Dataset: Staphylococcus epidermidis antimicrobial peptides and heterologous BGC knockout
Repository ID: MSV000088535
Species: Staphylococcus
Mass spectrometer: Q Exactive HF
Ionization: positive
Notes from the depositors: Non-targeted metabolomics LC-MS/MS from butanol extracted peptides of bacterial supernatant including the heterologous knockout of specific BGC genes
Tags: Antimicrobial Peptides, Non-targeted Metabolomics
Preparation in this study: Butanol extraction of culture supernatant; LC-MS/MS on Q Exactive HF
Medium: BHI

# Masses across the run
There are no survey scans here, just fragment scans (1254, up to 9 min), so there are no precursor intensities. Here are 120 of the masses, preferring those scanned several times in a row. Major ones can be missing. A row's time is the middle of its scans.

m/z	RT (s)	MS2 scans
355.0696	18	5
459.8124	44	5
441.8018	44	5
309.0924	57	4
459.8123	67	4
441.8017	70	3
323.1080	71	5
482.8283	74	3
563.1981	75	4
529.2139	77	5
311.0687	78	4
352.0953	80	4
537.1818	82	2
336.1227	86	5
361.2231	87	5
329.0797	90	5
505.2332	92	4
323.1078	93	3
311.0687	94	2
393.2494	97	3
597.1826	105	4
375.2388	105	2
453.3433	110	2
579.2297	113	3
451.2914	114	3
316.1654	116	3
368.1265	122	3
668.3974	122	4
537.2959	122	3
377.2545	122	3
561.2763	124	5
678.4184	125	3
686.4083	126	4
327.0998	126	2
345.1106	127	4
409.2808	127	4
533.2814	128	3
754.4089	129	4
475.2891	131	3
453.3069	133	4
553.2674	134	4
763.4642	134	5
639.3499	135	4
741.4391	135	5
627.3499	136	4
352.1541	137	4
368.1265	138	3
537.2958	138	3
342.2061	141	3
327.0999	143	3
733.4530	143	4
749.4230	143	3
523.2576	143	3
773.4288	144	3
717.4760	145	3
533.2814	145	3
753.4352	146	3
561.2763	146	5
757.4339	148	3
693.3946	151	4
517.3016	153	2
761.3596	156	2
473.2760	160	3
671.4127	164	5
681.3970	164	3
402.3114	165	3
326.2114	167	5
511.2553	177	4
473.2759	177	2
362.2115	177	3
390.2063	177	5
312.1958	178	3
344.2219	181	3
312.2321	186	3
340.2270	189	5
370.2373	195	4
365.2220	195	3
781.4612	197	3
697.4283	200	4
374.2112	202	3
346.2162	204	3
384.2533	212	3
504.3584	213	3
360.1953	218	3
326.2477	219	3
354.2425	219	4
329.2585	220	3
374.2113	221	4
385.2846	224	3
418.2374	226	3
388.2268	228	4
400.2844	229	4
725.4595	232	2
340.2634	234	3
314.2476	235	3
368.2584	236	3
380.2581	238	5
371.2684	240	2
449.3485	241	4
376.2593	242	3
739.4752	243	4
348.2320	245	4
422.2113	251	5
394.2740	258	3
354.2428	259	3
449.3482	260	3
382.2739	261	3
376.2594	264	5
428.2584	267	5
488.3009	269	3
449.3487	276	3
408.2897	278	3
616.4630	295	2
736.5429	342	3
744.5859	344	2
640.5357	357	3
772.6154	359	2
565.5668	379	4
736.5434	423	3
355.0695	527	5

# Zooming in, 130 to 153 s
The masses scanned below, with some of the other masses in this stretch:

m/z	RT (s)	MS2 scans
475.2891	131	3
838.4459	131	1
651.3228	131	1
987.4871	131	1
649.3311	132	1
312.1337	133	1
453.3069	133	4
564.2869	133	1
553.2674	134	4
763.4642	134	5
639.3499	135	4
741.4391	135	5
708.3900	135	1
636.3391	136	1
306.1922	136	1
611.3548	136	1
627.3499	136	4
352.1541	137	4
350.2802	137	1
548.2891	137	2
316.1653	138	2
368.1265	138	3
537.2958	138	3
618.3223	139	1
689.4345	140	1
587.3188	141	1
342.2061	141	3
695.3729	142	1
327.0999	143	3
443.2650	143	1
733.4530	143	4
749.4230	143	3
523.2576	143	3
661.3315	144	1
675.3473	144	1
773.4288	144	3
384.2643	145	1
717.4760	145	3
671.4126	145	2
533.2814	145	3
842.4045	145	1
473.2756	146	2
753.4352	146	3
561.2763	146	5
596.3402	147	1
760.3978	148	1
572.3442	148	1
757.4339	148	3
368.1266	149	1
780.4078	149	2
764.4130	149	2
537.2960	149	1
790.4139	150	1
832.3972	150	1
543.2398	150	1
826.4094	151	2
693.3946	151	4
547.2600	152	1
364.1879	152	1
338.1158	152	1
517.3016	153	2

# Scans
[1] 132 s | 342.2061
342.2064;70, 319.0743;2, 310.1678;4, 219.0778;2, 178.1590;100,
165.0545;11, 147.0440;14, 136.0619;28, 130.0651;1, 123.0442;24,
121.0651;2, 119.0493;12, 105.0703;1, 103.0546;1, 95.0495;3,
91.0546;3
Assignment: The ion is C21H28NO3+. Class: Phenylpropanoic acids.
Peak assignments:
- 119.0493 C8H7O+
- 123.0442 C7H7O2+
- 147.0440 C9H7O2+ (loss of C12H21NO)
- 165.0545 C9H9O3+ (loss of C12H19N)
- 178.1590 C12H20N+ (loss of C9H8O3)
- 342.2064 C21H28NO3+ precursor

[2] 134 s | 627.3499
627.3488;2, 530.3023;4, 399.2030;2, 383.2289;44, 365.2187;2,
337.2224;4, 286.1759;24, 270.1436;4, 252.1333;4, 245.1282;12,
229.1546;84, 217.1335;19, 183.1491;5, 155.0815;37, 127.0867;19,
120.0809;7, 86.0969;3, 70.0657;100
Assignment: Likely Isoleucine, L-prolyl-phenylalanyl-prolylglycyl-prolyl-, CCC(C)C(NC(=O)C1CCCN1C(=O)CNC(=O)C1CCCN1C(=O)C(Cc1ccccc1)NC(=O)C1CCCN1)C(=O)O or a close isomer (C32H46N6O7, [M+H]+). Class: Polypeptides.
Peak assignments:
- 70.0657 C4H8N+
- 120.0809 C8H10N+
- 127.0867 C6H11N2O+
- 155.0815 C7H11N2O2+
- 183.1491 C10H19N2O+
- 217.1335 C13H17N2O+
- 229.1546 C11H21N2O3+
- 286.1759 C11H22N6O3+•
- 337.2224 C16H33O7+
- 383.2289 C18H31N4O5+
- 627.3488 C32H47N6O7+ precursor

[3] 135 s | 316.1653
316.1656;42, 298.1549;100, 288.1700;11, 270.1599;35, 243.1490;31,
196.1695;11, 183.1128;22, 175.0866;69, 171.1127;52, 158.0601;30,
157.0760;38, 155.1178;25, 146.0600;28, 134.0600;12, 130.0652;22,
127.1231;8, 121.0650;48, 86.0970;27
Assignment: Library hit: CC(C)CC1NC(=O)C2CC3(O)c4ccccc4NC3N2C1=O; C17H21N3O3; [M+H]+. Isomers are not excluded. Compound class: Indoles and derivatives.
Peak assignments:
- 86.0970 C5H12N+
- 127.1231 C7H15N2+ (loss of C10H7NO3)
- 130.0652 C9H8N+ (loss of C8H14N2O3)
- 134.0600 C8H8NO+ (loss of C9H14N2O2)
- 146.0600 C9H8NO+ (loss of C8H14N2O2)
- 155.1178 C8H15N2O+ (loss of C9H7NO2)
- 157.0760 C10H9N2+ (loss of C7H13NO3)
- 158.0601 C10H8NO+ (loss of C7H14N2O2)
- 171.1127 C8H15N2O2+ (loss of C9H7NO)
- 175.0866 C10H11N2O+ (loss of C7H11NO2)
- 183.1128 C9H15N2O2+ (loss of C8H7NO)
- 243.1490 C15H19N2O+ (loss of C2H3NO2)
- 270.1599 C16H20N3O+ (loss of CH2O2)
- 298.1549 C17H20N3O2+ (loss of H2O)
- 316.1656 C17H22N3O3+ precursor

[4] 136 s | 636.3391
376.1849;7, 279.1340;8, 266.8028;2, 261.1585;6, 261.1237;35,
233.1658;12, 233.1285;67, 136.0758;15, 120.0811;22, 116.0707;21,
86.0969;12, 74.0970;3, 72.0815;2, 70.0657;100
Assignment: C34H46N5O7+; most likely C34H45N5O7 as [M+H]+. No structure assigned.
Peak assignments:
- 70.0657 C4H8N+
- 86.0969 C5H12N+
- 116.0707 C5H10NO2+
- 120.0811 C8H10N+
- 136.0758 C8H10NO+
- 233.1285 C13H17N2O2+
- 233.1658 C14H21N2O+
- 261.1237 C14H17N2O3+
- 279.1340 C14H19N2O4+
Ranked candidates for C34H45N5O7 [M+H]+:
- CCC(C)C(NC(=O)C(N)Cc1ccccc1)C(=O)N1CCCC1C(=O)NC(Cc1ccc(O)cc1)C(=O)N1CCCC1C(=O)O (in silico) 0.07
- CC(C)CC(NC(=O)C(N)Cc1ccccc1)C(=O)N1CCCC1C(=O)NC(Cc1ccc(O)cc1)C(=O)N1CCCC1C(=O)O (in silico) 0.03
- something else 0.90

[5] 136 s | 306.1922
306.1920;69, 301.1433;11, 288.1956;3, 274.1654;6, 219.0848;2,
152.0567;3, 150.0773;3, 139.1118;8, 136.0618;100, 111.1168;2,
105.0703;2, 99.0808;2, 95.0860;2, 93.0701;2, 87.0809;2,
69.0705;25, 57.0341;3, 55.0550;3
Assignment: Fragments with one fitting formula: 139.1118 C9H15O+, 136.0618 C5H6N5+, 69.0705 C5H9+. Commonly read as 136.0618 (protonated adenine), though other structures fit. Formula candidates: C15H24N5O2+ 0.30. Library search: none.

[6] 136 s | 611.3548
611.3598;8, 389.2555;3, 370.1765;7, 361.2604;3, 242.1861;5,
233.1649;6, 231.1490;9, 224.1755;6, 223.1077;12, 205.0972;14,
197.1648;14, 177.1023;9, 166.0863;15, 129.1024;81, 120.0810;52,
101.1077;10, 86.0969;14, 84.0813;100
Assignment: C32H47N6O6+; most likely C32H46N6O6 as [M+H]+. No structure assigned. Class: Polypeptides.
Peak assignments:
- 84.0813 C5H10N+
- 86.0969 C5H12N+
- 101.1077 C5H13N2+
- 120.0810 C8H10N+
- 129.1024 C6H13N2O+
- 166.0863 C9H12NO2+
- 177.1023 C10H13N2O+
- 197.1648 C11H21N2O+
- 205.0972 C11H13N2O2+
- 223.1077 C11H15N2O3+
- 224.1755 C12H22N3O+
- 231.1490 C14H19N2O+
- 233.1649 C14H21N2O+
- 242.1861 C12H24N3O2+
- 370.1765 C20H24N3O4+
- 611.3598 C32H47N6O6+ precursor

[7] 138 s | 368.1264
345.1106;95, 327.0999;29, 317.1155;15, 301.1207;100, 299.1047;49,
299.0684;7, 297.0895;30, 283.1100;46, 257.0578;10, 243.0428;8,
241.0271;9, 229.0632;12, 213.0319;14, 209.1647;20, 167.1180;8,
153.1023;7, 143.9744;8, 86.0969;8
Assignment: Probably not a sample metabolite as such: iron adduct ion, FeC15H26N3O4+.

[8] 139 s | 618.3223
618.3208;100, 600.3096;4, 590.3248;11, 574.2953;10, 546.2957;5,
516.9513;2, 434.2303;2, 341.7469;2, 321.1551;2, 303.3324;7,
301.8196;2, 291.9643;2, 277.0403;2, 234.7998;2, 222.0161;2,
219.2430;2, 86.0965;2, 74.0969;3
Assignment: Tentative composition C27H45N7NaO8+. Another ion of the same compound would help confirm this.

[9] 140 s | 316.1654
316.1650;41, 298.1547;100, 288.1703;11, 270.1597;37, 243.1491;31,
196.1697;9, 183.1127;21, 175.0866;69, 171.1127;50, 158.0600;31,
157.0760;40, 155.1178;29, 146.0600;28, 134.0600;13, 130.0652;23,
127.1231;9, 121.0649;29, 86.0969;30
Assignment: [M+H]+ of C17H21N3O3; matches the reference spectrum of CC(C)CC1NC(=O)C2CC3(O)c4ccccc4NC3N2C1=O. A positional isomer or stereoisomer could give the same spectrum. (Indoles and derivatives).
Peak assignments:
- 86.0969 C5H12N+
- 127.1231 C7H15N2+ (loss of C10H7NO3)
- 130.0652 C9H8N+ (loss of C8H14N2O3)
- 134.0600 C8H8NO+ (loss of C9H14N2O2)
- 146.0600 C9H8NO+ (loss of C8H14N2O2)
- 155.1178 C8H15N2O+ (loss of C9H7NO2)
- 157.0760 C10H9N2+ (loss of C7H13NO3)
- 158.0600 C10H8NO+ (loss of C7H14N2O2)
- 171.1127 C8H15N2O2+ (loss of C9H7NO)
- 175.0866 C10H11N2O+ (loss of C7H11NO2)
- 183.1127 C9H15N2O2+ (loss of C8H7NO)
- 243.1491 C15H19N2O+ (loss of C2H3NO2)
- 316.1650 C17H22N3O3+ precursor

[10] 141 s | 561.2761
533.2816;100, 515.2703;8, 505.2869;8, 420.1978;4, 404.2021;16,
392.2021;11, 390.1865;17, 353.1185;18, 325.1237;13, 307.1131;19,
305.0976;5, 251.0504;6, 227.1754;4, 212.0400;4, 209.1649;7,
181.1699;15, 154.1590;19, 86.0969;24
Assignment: Precursor loses CO to 533.2816. Fragments with one fitting formula: 154.1590 C10H20N+, 86.0969 C5H12N+. Commonly read as 86.0969 (leucine or isoleucine immonium), though other structures fit. Formula candidates: C36H37N2O4+ 0.20. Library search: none.

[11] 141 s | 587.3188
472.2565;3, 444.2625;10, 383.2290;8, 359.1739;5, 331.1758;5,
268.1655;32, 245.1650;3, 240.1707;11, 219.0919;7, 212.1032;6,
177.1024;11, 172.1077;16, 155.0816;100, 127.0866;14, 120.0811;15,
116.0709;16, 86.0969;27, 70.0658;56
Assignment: C29H43N6O7+; most likely C29H42N6O7 as [M+H]+. No structure assigned. Class: Polypeptides.
Peak assignments:
- 70.0658 C4H8N+
- 86.0969 C5H12N+
- 116.0709 C5H10NO2+
- 120.0811 C8H10N+
- 127.0866 C6H11N2O+
- 155.0816 C7H11N2O2+
- 172.1077 C7H14N3O2+
- 177.1024 C10H13N2O+
- 212.1032 C9H14N3O3+
- 219.0919 C15H11N2+
- 240.1707 C12H22N3O2+
- 268.1655 C13H22N3O3+
- 331.1758 C16H27O7+
- 383.2290 C18H31N4O5+
- 444.2625 C23H34N5O4+ (loss of C6H9NO3)
Ranked candidates for C29H42N6O7 [M+H]+:
- CCC(C)C(NC(=O)CNC(=O)C1CCCN1C(=O)C(Cc1ccccc1)NC(=O)CN)C(=O)N1CCCC1C(=O)O (in silico) 0.09
- CC(C)CC(NC(=O)CNC(=O)C1CCCN1C(=O)C(Cc1ccccc1)NC(=O)CN)C(=O)N1CCCC1C(=O)O (in silico) 0.04
- something else 0.87

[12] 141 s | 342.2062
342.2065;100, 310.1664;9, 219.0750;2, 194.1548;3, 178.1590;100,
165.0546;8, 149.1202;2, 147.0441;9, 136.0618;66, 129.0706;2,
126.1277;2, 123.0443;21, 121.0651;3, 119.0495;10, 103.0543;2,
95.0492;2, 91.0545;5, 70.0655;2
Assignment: The ion is C21H28NO3+.
Peak assignments:
- 91.0545 C7H7+
- 119.0495 C8H7O+
- 123.0443 C7H7O2+
- 147.0441 C9H7O2+ (loss of C12H21NO)
- 165.0546 C9H9O3+ (loss of C12H19N)
- 178.1590 C12H20N+ (loss of C9H8O3)
- 342.2065 C21H28NO3+ precursor

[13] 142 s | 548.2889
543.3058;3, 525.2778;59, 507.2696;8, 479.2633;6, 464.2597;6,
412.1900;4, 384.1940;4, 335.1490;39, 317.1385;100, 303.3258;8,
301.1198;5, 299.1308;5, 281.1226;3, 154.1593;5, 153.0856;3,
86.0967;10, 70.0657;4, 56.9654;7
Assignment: Fragments with one fitting formula: 154.1593 C10H20N+, 86.0967 C5H12N+. No confident formula. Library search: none.

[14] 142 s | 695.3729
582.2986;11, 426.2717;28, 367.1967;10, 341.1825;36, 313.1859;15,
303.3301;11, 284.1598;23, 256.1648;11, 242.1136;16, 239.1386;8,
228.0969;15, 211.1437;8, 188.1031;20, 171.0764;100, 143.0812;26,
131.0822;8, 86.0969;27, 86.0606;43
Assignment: Fragments with one fitting formula: 171.0764 C7H11N2O3+, 131.0822 C5H11N2O2+, 86.0969 C5H12N+, 86.0606 C4H8NO+. Commonly read as 86.0969 (leucine or isoleucine immonium), though other structures fit. No confident formula. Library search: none.

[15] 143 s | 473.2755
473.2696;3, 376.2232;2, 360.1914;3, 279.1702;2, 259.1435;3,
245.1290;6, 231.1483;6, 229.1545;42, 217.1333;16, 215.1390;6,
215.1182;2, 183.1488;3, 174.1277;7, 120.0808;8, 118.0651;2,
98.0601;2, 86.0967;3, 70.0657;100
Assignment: C25H37N4O5+; most likely C25H36N4O5 as [M+H]+. No structure assigned. Class: Polypeptides.
Peak assignments:
- 70.0657 C4H8N+
- 120.0808 C8H10N+
- 174.1277 C12H16N+
- 215.1390 C10H19N2O3+
- 217.1333 C13H17N2O+
- 229.1545 C11H21N2O3+
- 245.1290 C14H17N2O2+
Ranked candidates for C25H36N4O5 [M+H]+:
- CCC(C)C(NC(=O)C1CCCN1C(=O)C(Cc1ccccc1)NC(=O)C1CCCN1)C(=O)O (in silico) 0.16
- CC(C)CC(NC(=O)C1CCCN1C(=O)C(Cc1ccccc1)NC(=O)C1CCCN1)C(=O)O (in silico) 0.05
- something else 0.79

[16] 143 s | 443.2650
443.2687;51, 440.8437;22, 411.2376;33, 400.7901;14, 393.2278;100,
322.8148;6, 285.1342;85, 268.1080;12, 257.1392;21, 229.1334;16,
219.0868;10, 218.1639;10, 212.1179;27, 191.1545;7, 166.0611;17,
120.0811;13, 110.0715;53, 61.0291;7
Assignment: C24H35N4O4+; most likely C24H34N4O4 as [M+H]+. No structure assigned.

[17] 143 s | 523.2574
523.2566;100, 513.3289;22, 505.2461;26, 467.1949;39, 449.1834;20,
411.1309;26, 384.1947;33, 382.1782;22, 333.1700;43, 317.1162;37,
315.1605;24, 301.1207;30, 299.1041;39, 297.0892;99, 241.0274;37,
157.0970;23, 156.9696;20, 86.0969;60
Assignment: Fragments with one fitting formula: 86.0969 C5H12N+. Commonly read as 86.0969 (leucine or isoleucine immonium), though other structures fit. No confident formula. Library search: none.

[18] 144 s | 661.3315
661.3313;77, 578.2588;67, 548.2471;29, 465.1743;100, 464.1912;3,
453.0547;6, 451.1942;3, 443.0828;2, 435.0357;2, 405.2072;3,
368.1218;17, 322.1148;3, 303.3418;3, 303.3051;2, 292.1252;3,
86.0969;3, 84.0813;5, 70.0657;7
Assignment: Tentative composition C33H46N6NaO7+.
Peak assignments:
- 70.0657 C4H8N+
- 84.0813 C5H10N+
- 465.1743 C22H26N4NaO6+ (loss of C11H20N2O)
- 578.2588 C28H37N5NaO7+ (loss of C5H9N)
- 661.3313 C33H46N6NaO7+ precursor

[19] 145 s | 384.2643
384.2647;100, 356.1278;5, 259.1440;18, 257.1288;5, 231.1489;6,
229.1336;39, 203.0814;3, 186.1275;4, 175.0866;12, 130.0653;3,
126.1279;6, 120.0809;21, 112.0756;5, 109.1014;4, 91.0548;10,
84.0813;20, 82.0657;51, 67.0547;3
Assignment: Tentative composition C23H34N3O2+.
Peak assignments:
- 67.0547 C5H7+
- 82.0657 C5H8N+
- 84.0813 C5H10N+
- 91.0548 C7H7+
- 109.1014 C8H13+
- 112.0756 C6H10NO+
- 120.0809 C8H10N+
- 126.1279 C8H16N+
- 130.0653 C9H8N+
- 175.0866 C10H11N2O+
- 186.1275 C13H16N+ (loss of C10H18N2O2)
- 203.0814 C11H11N2O2+ (loss of C12H23N)
- 229.1336 C14H17N2O+ (loss of C9H17NO)
- 231.1489 C14H19N2O+ (loss of C9H15NO)
- 257.1288 C15H17N2O2+ (loss of C8H17N)
- 259.1440 C15H19N2O2+ (loss of C8H15N)
- 384.2647 C23H34N3O2+ precursor

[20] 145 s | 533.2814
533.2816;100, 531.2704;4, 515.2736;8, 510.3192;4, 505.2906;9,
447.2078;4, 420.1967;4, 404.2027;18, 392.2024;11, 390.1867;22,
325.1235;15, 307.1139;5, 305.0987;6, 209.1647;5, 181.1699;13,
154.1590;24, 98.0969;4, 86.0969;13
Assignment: Fragments with one fitting formula: 154.1590 C10H20N+, 98.0969 C6H12N+, 86.0969 C5H12N+. Commonly read as 86.0969 (leucine or isoleucine immonium), though other structures fit. No confident formula. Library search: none.

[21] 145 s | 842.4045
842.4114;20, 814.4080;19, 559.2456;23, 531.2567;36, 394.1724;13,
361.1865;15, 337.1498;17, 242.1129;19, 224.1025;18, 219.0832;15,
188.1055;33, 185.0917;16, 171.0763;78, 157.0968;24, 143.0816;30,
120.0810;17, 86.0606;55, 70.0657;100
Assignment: Fragments with one fitting formula: 143.0816 C6H11N2O2+, 120.0810 C8H10N+, 86.0606 C4H8NO+, 70.0657 C4H8N+. Commonly read as 120.0810 (phenylalanine immonium), 70.0657 (proline immonium), though other structures fit. No confident formula. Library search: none.

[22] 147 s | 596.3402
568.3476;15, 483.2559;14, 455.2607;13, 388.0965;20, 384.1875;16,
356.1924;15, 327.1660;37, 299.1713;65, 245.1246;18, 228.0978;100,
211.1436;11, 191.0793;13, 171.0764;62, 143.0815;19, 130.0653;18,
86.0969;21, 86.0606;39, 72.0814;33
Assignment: C27H46N7O8+; most likely C27H45N7O8 as [M+H]+. No structure assigned. Class: Carboxylic acids and derivatives.
Peak assignments:
- 72.0814 C4H10N+
- 86.0606 C4H8NO+
- 86.0969 C5H12N+
- 130.0653 C9H8N+
- 143.0815 C6H11N2O2+
- 171.0764 C7H11N2O3+
- 211.1436 C9H17N5O+•
- 228.0978 C9H14N3O4+
- 245.1246 C9H17N4O4+
- 327.1660 C12H21N7O4+•
- 568.3476 C26H46N7O7+ (loss of CO)

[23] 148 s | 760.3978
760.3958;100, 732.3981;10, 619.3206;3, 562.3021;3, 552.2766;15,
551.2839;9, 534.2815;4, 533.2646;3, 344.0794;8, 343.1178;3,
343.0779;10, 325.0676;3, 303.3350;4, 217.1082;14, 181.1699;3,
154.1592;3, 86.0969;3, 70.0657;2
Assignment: Fragments with one fitting formula: 154.1592 C10H20N+, 86.0969 C5H12N+, 70.0657 C4H8N+. Commonly read as 86.0969 (leucine or isoleucine immonium), 70.0657 (proline immonium), though other structures fit. No confident formula. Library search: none.

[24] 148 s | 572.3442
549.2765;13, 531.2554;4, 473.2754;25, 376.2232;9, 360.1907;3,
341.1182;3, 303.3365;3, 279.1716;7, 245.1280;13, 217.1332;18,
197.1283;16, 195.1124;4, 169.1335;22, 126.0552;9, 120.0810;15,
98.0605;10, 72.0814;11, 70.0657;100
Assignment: [M+H]+ of C30H45N5O6; a weak lead is CC(C)CC(NC(=O)C(Cc1ccccc1)NC(=O)C1CCCN1C(=O)C1CCCN1C(=O)C(N)C(C)C)C(=O)O or something close to it. Class: Polypeptides.
Peak assignments:
- 70.0657 C4H8N+
- 72.0814 C4H10N+
- 98.0605 C5H8NO+
- 120.0810 C8H10N+
- 126.0552 C6H8NO2+
- 169.1335 C9H17N2O+
- 197.1283 C10H17N2O2+
- 245.1280 C12H15N5O+•
- 279.1716 C15H23N2O3+
- 376.2232 C20H30N3O4+ (loss of C10H16N2O2)

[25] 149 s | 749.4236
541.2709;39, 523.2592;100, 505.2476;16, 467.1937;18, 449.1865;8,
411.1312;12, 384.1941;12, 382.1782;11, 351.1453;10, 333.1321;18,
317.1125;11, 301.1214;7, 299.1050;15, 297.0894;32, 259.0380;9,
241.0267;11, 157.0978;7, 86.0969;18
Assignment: Fragments with one fitting formula: 157.0978 C7H13N2O2+, 86.0969 C5H12N+. Commonly read as 86.0969 (leucine or isoleucine immonium), though other structures fit. No confident formula. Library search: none.

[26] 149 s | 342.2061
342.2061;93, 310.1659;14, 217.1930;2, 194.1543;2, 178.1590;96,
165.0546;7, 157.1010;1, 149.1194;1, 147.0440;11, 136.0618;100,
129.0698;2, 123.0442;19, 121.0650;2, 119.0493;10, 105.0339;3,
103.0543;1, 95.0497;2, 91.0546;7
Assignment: The ion is C21H28NO3+.
Peak assignments:
- 91.0546 C7H7+
- 119.0493 C8H7O+
- 123.0442 C7H7O2+
- 147.0440 C9H7O2+ (loss of C12H21NO)
- 165.0546 C9H9O3+ (loss of C12H19N)
- 178.1590 C12H20N+ (loss of C9H8O3)
- 342.2061 C21H28NO3+ precursor

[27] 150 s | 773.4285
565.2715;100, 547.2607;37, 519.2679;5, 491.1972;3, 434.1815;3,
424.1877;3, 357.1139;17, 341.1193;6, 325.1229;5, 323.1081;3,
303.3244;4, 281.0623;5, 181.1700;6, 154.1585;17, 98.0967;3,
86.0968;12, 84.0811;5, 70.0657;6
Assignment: Fragments with one fitting formula: 86.0968 C5H12N+, 70.0657 C4H8N+. No confident formula. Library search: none.

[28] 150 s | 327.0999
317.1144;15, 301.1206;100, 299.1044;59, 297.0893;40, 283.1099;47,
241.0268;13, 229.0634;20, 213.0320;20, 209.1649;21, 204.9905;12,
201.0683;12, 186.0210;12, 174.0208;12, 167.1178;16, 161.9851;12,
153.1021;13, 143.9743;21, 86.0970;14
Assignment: Probably not a sample metabolite as such: iron adduct ion, FeC13H23N2O4+.

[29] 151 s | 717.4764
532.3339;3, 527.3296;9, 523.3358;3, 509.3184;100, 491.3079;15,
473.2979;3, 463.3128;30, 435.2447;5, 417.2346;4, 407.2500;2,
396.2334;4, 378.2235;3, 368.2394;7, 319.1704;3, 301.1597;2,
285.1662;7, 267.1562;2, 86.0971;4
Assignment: No confident formula. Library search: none.

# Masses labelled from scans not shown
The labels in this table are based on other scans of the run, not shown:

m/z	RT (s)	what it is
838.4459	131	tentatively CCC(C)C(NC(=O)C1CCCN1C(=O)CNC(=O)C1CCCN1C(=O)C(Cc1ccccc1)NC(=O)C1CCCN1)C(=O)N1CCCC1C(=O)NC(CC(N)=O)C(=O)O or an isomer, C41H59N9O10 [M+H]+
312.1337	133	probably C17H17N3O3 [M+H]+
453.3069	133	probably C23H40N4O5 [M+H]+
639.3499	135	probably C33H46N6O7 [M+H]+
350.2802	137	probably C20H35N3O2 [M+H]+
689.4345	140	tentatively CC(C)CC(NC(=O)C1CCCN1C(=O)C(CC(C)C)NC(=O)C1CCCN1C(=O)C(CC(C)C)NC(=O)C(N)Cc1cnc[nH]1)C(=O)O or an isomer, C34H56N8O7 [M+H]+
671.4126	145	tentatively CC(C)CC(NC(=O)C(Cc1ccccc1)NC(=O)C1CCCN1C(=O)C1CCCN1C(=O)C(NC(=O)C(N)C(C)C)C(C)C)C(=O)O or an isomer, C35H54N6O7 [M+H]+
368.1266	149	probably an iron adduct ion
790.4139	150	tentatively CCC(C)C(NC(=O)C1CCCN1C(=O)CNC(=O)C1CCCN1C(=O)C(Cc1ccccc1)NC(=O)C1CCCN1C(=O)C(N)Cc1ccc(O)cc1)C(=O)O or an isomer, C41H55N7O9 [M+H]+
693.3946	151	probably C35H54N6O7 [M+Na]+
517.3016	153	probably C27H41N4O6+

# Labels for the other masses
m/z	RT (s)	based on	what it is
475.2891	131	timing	probably [M+Na]+ of the molecule that gives 453.3069 (C23H40N4O5)
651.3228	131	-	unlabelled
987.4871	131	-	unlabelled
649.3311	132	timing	probably [M+Na]+ of the molecule that gives 627.3499 (C32H46N6O7)
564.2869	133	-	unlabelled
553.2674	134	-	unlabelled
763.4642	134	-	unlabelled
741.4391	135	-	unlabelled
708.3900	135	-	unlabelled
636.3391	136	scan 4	probably C34H45N5O7 [M+H]+
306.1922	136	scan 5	unlabelled
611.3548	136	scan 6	probably C32H46N6O6 [M+H]+
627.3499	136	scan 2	likely Isoleucine, L-prolyl-phenylalanyl-prolylglycyl-prolyl- or an isomer, C32H46N6O7 [M+H]+
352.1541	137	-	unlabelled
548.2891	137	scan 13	unlabelled
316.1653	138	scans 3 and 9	putatively CC(C)CC1NC(=O)C2CC3(O)c4ccccc4NC3N2C1=O or an isomer, C17H21N3O3 [M+H]+
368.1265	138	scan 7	probably an iron adduct ion
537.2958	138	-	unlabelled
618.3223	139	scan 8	tentatively C27H45N7NaO8+
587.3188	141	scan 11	probably C29H42N6O7 [M+H]+
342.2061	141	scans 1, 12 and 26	C21H28NO3+
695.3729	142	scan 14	unlabelled
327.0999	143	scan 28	probably an iron adduct ion
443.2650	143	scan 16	probably C24H34N4O4 [M+H]+
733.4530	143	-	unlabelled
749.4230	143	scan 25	unlabelled
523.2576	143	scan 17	unlabelled
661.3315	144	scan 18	tentatively C33H46N6NaO7+
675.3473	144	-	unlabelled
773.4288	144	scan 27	unlabelled
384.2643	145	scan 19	tentatively C23H34N3O2+
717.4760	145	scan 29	unlabelled
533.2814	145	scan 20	unlabelled
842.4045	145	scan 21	unlabelled
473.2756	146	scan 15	probably C25H36N4O5 [M+H]+
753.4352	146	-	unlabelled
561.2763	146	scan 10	unlabelled
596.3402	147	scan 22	probably C27H45N7O8 [M+H]+
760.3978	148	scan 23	unlabelled
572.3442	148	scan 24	tentatively CC(C)CC(NC(=O)C(Cc1ccccc1)NC(=O)C1CCCN1C(=O)C1CCCN1C(=O)C(N)C(C)C)C(=O)O or an isomer, C30H45N5O6 [M+H]+
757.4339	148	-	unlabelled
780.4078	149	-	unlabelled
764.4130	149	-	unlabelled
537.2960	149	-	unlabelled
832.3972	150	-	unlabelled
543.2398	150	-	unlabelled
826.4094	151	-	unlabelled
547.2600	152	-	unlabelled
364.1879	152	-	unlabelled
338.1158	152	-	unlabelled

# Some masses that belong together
- At 133 s, 2 masses probably come from one molecule, C23H40N4O5: 453.3069 [M+H]+ and 475.2891 [M+Na]+.
- At 136 s, 2 masses probably come from one molecule, likely Isoleucine, L-prolyl-phenylalanyl-prolylglycyl-prolyl- or an isomer (C32H46N6O7): 627.3499 [M+H]+ and 649.3311 [M+Na]+.